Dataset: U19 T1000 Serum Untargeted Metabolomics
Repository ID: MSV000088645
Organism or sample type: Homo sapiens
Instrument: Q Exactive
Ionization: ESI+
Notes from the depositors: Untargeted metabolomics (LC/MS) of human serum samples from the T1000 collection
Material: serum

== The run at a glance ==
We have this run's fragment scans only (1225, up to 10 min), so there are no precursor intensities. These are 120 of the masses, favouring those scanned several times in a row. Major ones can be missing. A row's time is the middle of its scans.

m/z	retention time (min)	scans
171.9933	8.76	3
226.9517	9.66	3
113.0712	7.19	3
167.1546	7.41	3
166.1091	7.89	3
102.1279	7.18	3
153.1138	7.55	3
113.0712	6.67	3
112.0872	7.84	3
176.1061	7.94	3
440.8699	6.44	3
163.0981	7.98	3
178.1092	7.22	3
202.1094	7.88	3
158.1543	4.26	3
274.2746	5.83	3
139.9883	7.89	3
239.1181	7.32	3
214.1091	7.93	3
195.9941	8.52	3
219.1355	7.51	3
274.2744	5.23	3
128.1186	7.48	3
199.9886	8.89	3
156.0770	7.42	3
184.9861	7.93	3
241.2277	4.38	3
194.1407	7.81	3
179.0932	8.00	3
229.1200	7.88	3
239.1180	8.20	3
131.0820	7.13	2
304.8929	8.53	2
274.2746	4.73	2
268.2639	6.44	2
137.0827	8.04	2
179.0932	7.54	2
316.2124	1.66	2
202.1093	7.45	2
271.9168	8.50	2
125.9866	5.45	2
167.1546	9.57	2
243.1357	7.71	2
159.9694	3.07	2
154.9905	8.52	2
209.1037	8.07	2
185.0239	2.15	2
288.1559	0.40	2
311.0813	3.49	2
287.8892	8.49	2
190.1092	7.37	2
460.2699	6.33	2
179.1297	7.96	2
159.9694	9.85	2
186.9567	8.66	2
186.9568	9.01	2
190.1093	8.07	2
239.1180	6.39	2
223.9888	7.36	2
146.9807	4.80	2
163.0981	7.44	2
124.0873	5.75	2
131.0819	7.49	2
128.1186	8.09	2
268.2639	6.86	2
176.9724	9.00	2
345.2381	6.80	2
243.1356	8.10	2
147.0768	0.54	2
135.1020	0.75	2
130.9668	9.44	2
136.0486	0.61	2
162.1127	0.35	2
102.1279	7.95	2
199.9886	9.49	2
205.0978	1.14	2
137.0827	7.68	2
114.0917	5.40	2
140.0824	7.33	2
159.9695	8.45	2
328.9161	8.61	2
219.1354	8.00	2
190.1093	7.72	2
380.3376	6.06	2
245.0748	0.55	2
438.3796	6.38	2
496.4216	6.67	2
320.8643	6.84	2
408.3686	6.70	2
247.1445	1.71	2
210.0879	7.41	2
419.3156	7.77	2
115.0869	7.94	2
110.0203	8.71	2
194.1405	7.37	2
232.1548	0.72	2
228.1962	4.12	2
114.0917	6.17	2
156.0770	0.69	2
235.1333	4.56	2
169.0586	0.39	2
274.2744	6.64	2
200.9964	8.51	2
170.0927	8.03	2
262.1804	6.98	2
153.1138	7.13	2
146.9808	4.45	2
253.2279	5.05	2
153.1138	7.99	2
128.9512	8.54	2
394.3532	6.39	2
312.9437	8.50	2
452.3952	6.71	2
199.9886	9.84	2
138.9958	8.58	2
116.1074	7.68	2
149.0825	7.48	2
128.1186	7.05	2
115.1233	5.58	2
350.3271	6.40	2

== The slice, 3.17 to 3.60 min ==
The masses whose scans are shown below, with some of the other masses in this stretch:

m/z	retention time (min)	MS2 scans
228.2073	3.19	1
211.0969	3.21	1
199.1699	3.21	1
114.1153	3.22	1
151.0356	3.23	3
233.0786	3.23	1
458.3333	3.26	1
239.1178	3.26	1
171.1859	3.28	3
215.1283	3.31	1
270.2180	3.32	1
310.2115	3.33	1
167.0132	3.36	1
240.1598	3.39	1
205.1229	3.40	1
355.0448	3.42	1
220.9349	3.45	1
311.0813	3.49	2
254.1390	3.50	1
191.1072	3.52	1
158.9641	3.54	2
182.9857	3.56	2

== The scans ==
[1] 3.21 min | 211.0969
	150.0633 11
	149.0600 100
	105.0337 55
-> Likely 2-(2-Hydroxyethoxy)ethyl benzoate, O=C(OCCOCCO)c1ccccc1 (C11H14O4, [M+H]+). (p = 0.76). Likely class: Benzene and substituted derivatives.
Structure candidates for C11H14O4 [M+H]+, most likely first: 2-(2-Hydroxyethoxy)ethyl benzoate, O=C(OCCOCCO)c1ccccc1: 0.76 | not listed: 0.24
Assigned peaks: 105.0337 = C7H5O+ benzoyl | 149.0600 = C9H9O2+ loss of C2H6O2

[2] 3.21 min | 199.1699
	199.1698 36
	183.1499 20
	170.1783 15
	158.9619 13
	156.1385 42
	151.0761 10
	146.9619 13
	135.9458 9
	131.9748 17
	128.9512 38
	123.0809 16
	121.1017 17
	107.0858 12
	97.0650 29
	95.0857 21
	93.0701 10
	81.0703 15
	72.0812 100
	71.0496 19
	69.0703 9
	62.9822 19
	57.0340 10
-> Best ion formula, uncertain: C12H23O2+. Some main peaks are unassigned, so the spectrum may be mixed.

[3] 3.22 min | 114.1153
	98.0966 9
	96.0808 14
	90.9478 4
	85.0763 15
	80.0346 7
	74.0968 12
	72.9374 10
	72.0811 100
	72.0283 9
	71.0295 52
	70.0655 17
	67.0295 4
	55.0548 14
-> Low-mass fragments fit 98.0966 C6H12N+, 85.0763 C4H9N2+, 74.0968 C4H12N+, 72.0811 C4H10N+, 70.0655 C4H8N+, 55.0548 C4H7+. Formula: undetermined. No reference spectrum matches.

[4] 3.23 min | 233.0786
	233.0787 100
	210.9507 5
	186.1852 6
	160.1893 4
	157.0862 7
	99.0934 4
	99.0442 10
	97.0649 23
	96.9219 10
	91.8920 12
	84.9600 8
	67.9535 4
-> Elutes with scan 1, and together they fit one molecule, C11H14O4, as [M+H]+ there and [M+Na]+ here. That would make the ion C11H14NaO4+.

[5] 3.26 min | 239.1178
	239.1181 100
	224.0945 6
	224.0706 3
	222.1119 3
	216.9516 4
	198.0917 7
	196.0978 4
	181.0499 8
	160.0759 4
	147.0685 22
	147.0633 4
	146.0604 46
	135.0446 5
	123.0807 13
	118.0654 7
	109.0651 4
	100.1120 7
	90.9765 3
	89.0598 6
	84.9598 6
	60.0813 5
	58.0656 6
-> Likely formula C15H14N2O ([M+H]+, ion C15H15N2O+). This scan alone may not settle the call. (p = 0.83).
Structure candidates for C15H14N2O [M+H]+, most likely first: Semaxanib, Cc1cc(C)c(C=C2C(O)=Nc3ccccc32)[nH]1: 0.11 | not listed: 0.89
Assigned peaks: 58.0656 = C3H8N+ loss of C12H7NO | 109.0651 = C7H9O+ loss of C8H6N2 | 118.0654 = C8H8N+ loss of C7H7NO | 123.0807 = C8H11O+ loss of C7H4N2 | 146.0604 = C9H8NO+ loss of C6H7N | 147.0685 = C9H9NO+• | 160.0759 = C10H10NO+ loss of C5H5N | 198.0917 = C13H12NO+ loss of C2H3N | 224.0945 = C14H12N2O+• | 239.1181 = precursor

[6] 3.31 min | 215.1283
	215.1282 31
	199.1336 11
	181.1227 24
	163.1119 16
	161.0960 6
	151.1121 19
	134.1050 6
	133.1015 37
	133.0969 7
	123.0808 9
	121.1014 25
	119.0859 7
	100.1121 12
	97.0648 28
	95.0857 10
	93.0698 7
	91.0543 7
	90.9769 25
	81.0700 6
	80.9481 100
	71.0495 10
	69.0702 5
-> Best ion formula, uncertain: C11H19O4+.

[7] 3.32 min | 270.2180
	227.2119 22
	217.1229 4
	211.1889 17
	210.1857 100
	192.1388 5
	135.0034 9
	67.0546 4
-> Likely formula C14H27N3O2 ([M+H]+, ion C14H28N3O2+). (p = 0.86).
Assigned peaks: 67.0546 = C5H7+ | 192.1388 = C12H18NO+ | 210.1857 = C13H24NO+ loss of CH4N2O | 227.2119 = C13H27N2O+ loss of HNCO

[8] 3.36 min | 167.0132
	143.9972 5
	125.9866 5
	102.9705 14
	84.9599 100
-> Likely inorganic or metal-containing ion. (p = 0.80)

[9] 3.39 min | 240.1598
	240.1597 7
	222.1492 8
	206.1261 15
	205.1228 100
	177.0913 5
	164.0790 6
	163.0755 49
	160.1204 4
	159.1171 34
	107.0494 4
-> Likely 2-Hydroxyibuprofen, CC(C(=O)O)c1ccc(CC(C)(C)O)cc1 (C13H18O3, [M+NH4]+). (p = 0.82). Likely class: Phenylpropanoic acids.
Structure candidates for C13H18O3 [M+NH4]+, most likely first: 2-Hydroxyibuprofen, CC(C(=O)O)c1ccc(CC(C)(C)O)cc1: 0.82 | not listed: 0.18
Assigned peaks: 107.0494 = C7H7O+ loss of C6H15NO2 | 159.1171 = C12H15+ | 163.0755 = C10H11O2+ | 177.0913 = C11H13O2+ | 205.1228 = C13H17O2+ loss of H2O + NH3 | 222.1492 = C13H20NO2+ loss of H2O | 240.1597 = precursor

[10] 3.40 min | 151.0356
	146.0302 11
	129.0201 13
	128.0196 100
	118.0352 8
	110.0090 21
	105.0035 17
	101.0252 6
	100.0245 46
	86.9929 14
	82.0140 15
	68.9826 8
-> Probably not a sample metabolite as such: magnesium adduct ion, MgC5H7N2O2+. (p = 0.79)

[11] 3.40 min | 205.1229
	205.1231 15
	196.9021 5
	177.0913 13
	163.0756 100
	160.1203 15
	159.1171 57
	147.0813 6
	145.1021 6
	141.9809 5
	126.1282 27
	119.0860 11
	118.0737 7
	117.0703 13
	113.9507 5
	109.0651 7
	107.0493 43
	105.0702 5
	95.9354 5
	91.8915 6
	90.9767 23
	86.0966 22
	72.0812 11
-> Appears at about the same time as scan 9, and together they fit one molecule, C13H18O3, as [M+NH4]+ there and [M+H-H2O]+ here. From this scan alone: Mass differences fit C2H4 to 177.0913, C3H6 to 163.0756, CH2O2 to 159.1171. Low-mass fragments fit 159.1171 C12H15+, 126.1282 C8H16N+, 119.0860 C9H11+, 117.0703 C9H9+, 109.0651 C7H9O+, 107.0493 C7H7O+, 105.0702 C8H9+, 86.0966 C5H12N+, 72.0812 C4H10N+. Formula: undetermined. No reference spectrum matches.

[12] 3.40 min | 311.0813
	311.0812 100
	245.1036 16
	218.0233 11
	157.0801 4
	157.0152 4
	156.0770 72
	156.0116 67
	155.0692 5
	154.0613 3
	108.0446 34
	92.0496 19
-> C12H14N4O4S, seen as [M+H]+. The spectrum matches Sulfadimethoxine, COc1cc(NS(=O)(=O)c2ccc(N)cc2)nc(OC)n1 (MSI level 2). The spectrum does not separate it from Sulfadoxine (COc1ncnc(NS(=O)(=O)c2ccc(N)cc2)c1OC). Belongs to Benzenoids > Benzene and substituted derivatives.
Assigned peaks: 92.0496 = C6H6N+ | 108.0446 = C6H6NO+ | 154.0613 = C6H8N3O2+ loss of C6H7NO2S | 156.0116 = C6H6NO2S+ loss of C6H9N3O2 | 156.0770 = C6H10N3O2+ loss of C6H5NO2S | 218.0233 = C6H8N3O4S+ loss of C6H7N | 245.1036 = C12H13N4O2+ loss of H2O2S | 311.0812 = precursor

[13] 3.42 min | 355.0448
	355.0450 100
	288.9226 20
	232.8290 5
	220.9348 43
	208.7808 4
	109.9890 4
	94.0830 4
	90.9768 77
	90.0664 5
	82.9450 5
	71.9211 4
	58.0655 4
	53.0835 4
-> Elutes with scan 12, and together they fit one molecule, C12H14N4O4S, as [M+H]+ there and [M+2Na-H]+ here. From this scan alone: Likely inorganic or metal-containing ion. (p = 0.80)

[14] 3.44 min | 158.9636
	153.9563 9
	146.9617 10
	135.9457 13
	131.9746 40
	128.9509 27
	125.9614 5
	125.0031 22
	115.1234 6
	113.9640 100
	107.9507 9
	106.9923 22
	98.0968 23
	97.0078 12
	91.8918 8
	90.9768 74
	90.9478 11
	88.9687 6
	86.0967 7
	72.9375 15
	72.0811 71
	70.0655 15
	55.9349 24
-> Formula: undetermined. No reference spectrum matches.

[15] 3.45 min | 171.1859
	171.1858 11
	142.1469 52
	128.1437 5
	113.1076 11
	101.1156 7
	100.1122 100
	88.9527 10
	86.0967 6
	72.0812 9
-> Likely formula C10H22N2 ([M+H]+, ion C10H23N2+). (p = 0.89).
Structure candidates for C10H22N2 [M+H]+, most likely first: N,N,N',N'-tetraethylethene-1,2-diamine, CCN(C=CN(CC)CC)CC: 0.17 | not listed: 0.83
Assigned peaks: 72.0812 = C4H10N+ loss of C6H13N | 86.0967 = C5H12N+ loss of C5H11N | 100.1122 = C6H14N+ loss of C4H9N | 113.1076 = C6H13N2+ loss of C4H10 | 128.1437 = C8H18N+ loss of C2H5N | 171.1858 = precursor

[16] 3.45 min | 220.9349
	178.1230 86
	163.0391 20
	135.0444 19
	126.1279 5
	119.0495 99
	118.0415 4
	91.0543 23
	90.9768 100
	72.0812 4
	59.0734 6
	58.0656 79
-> Formula: undetermined. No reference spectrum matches.

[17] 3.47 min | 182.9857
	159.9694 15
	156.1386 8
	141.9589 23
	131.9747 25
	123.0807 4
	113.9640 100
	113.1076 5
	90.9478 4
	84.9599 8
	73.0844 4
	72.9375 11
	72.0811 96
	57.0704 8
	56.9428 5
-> Probably not a sample metabolite as such: iron adduct ion, FeC5H7N2O2+. (p = 0.82)

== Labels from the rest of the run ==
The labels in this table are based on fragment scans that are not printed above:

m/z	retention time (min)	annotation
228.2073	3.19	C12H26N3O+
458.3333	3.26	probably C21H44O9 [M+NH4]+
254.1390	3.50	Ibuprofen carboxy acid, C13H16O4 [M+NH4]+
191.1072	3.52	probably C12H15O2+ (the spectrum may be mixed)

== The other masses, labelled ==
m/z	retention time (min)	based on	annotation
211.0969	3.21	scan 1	likely 2-(2-Hydroxyethoxy)ethyl benzoate, C11H14O4 [M+H]+, usually a lab contaminant
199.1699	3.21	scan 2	tentatively C12H23O2+ (the spectrum may be mixed)
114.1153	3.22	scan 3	unknown
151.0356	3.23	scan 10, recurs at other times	probably a magnesium adduct ion (perhaps background, or a peak's tail)
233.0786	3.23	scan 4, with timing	probably [M+Na]+ of the molecule that gives 211.0969 (likely 2-(2-Hydroxyethoxy)ethyl benzoate), usually a lab contaminant
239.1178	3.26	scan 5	probably C15H14N2O [M+H]+
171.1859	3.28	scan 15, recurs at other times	probably C10H22N2 [M+H]+ (perhaps background, or a peak's tail)
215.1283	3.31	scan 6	tentatively C11H19O4+
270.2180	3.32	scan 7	probably C14H27N3O2 [M+H]+
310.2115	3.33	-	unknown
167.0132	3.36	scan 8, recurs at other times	probably an inorganic or metal-containing ion (perhaps background, or a peak's tail)
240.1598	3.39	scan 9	likely 2-Hydroxyibuprofen, C13H18O3 [M+NH4]+
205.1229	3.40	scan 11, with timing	probably [M+H-H2O]+ of the molecule that gives 240.1598 (likely 2-Hydroxyibuprofen)
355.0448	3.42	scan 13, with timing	probably [M+2Na-H]+ of the molecule that gives 311.0813 (putatively Sulfadimethoxine or an isomer), often an added standard
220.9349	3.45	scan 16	unknown
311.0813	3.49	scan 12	putatively Sulfadimethoxine or an isomer, C12H14N4O4S [M+H]+, often an added standard
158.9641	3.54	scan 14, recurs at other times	unknown (perhaps background, or a peak's tail)
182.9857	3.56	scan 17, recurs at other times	probably an iron adduct ion (perhaps background, or a peak's tail)

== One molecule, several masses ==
- At 3.21 min, 2 masses probably come from one molecule, likely 2-(2-Hydroxyethoxy)ethyl benzoate (C11H14O4), usually a lab contaminant: 211.0969 [M+H]+ and 233.0786 [M+Na]+.
- At 3.39 min, 2 masses probably come from one molecule, likely 2-Hydroxyibuprofen (C13H18O3): 240.1598 [M+NH4]+ and 205.1229 [M+H-H2O]+.
- At 3.49 min, 2 masses probably come from one molecule, putatively Sulfadimethoxine or an isomer (C12H14N4O4S), often an added standard: 311.0813 [M+H]+ and 355.0448 [M+2Na-H]+.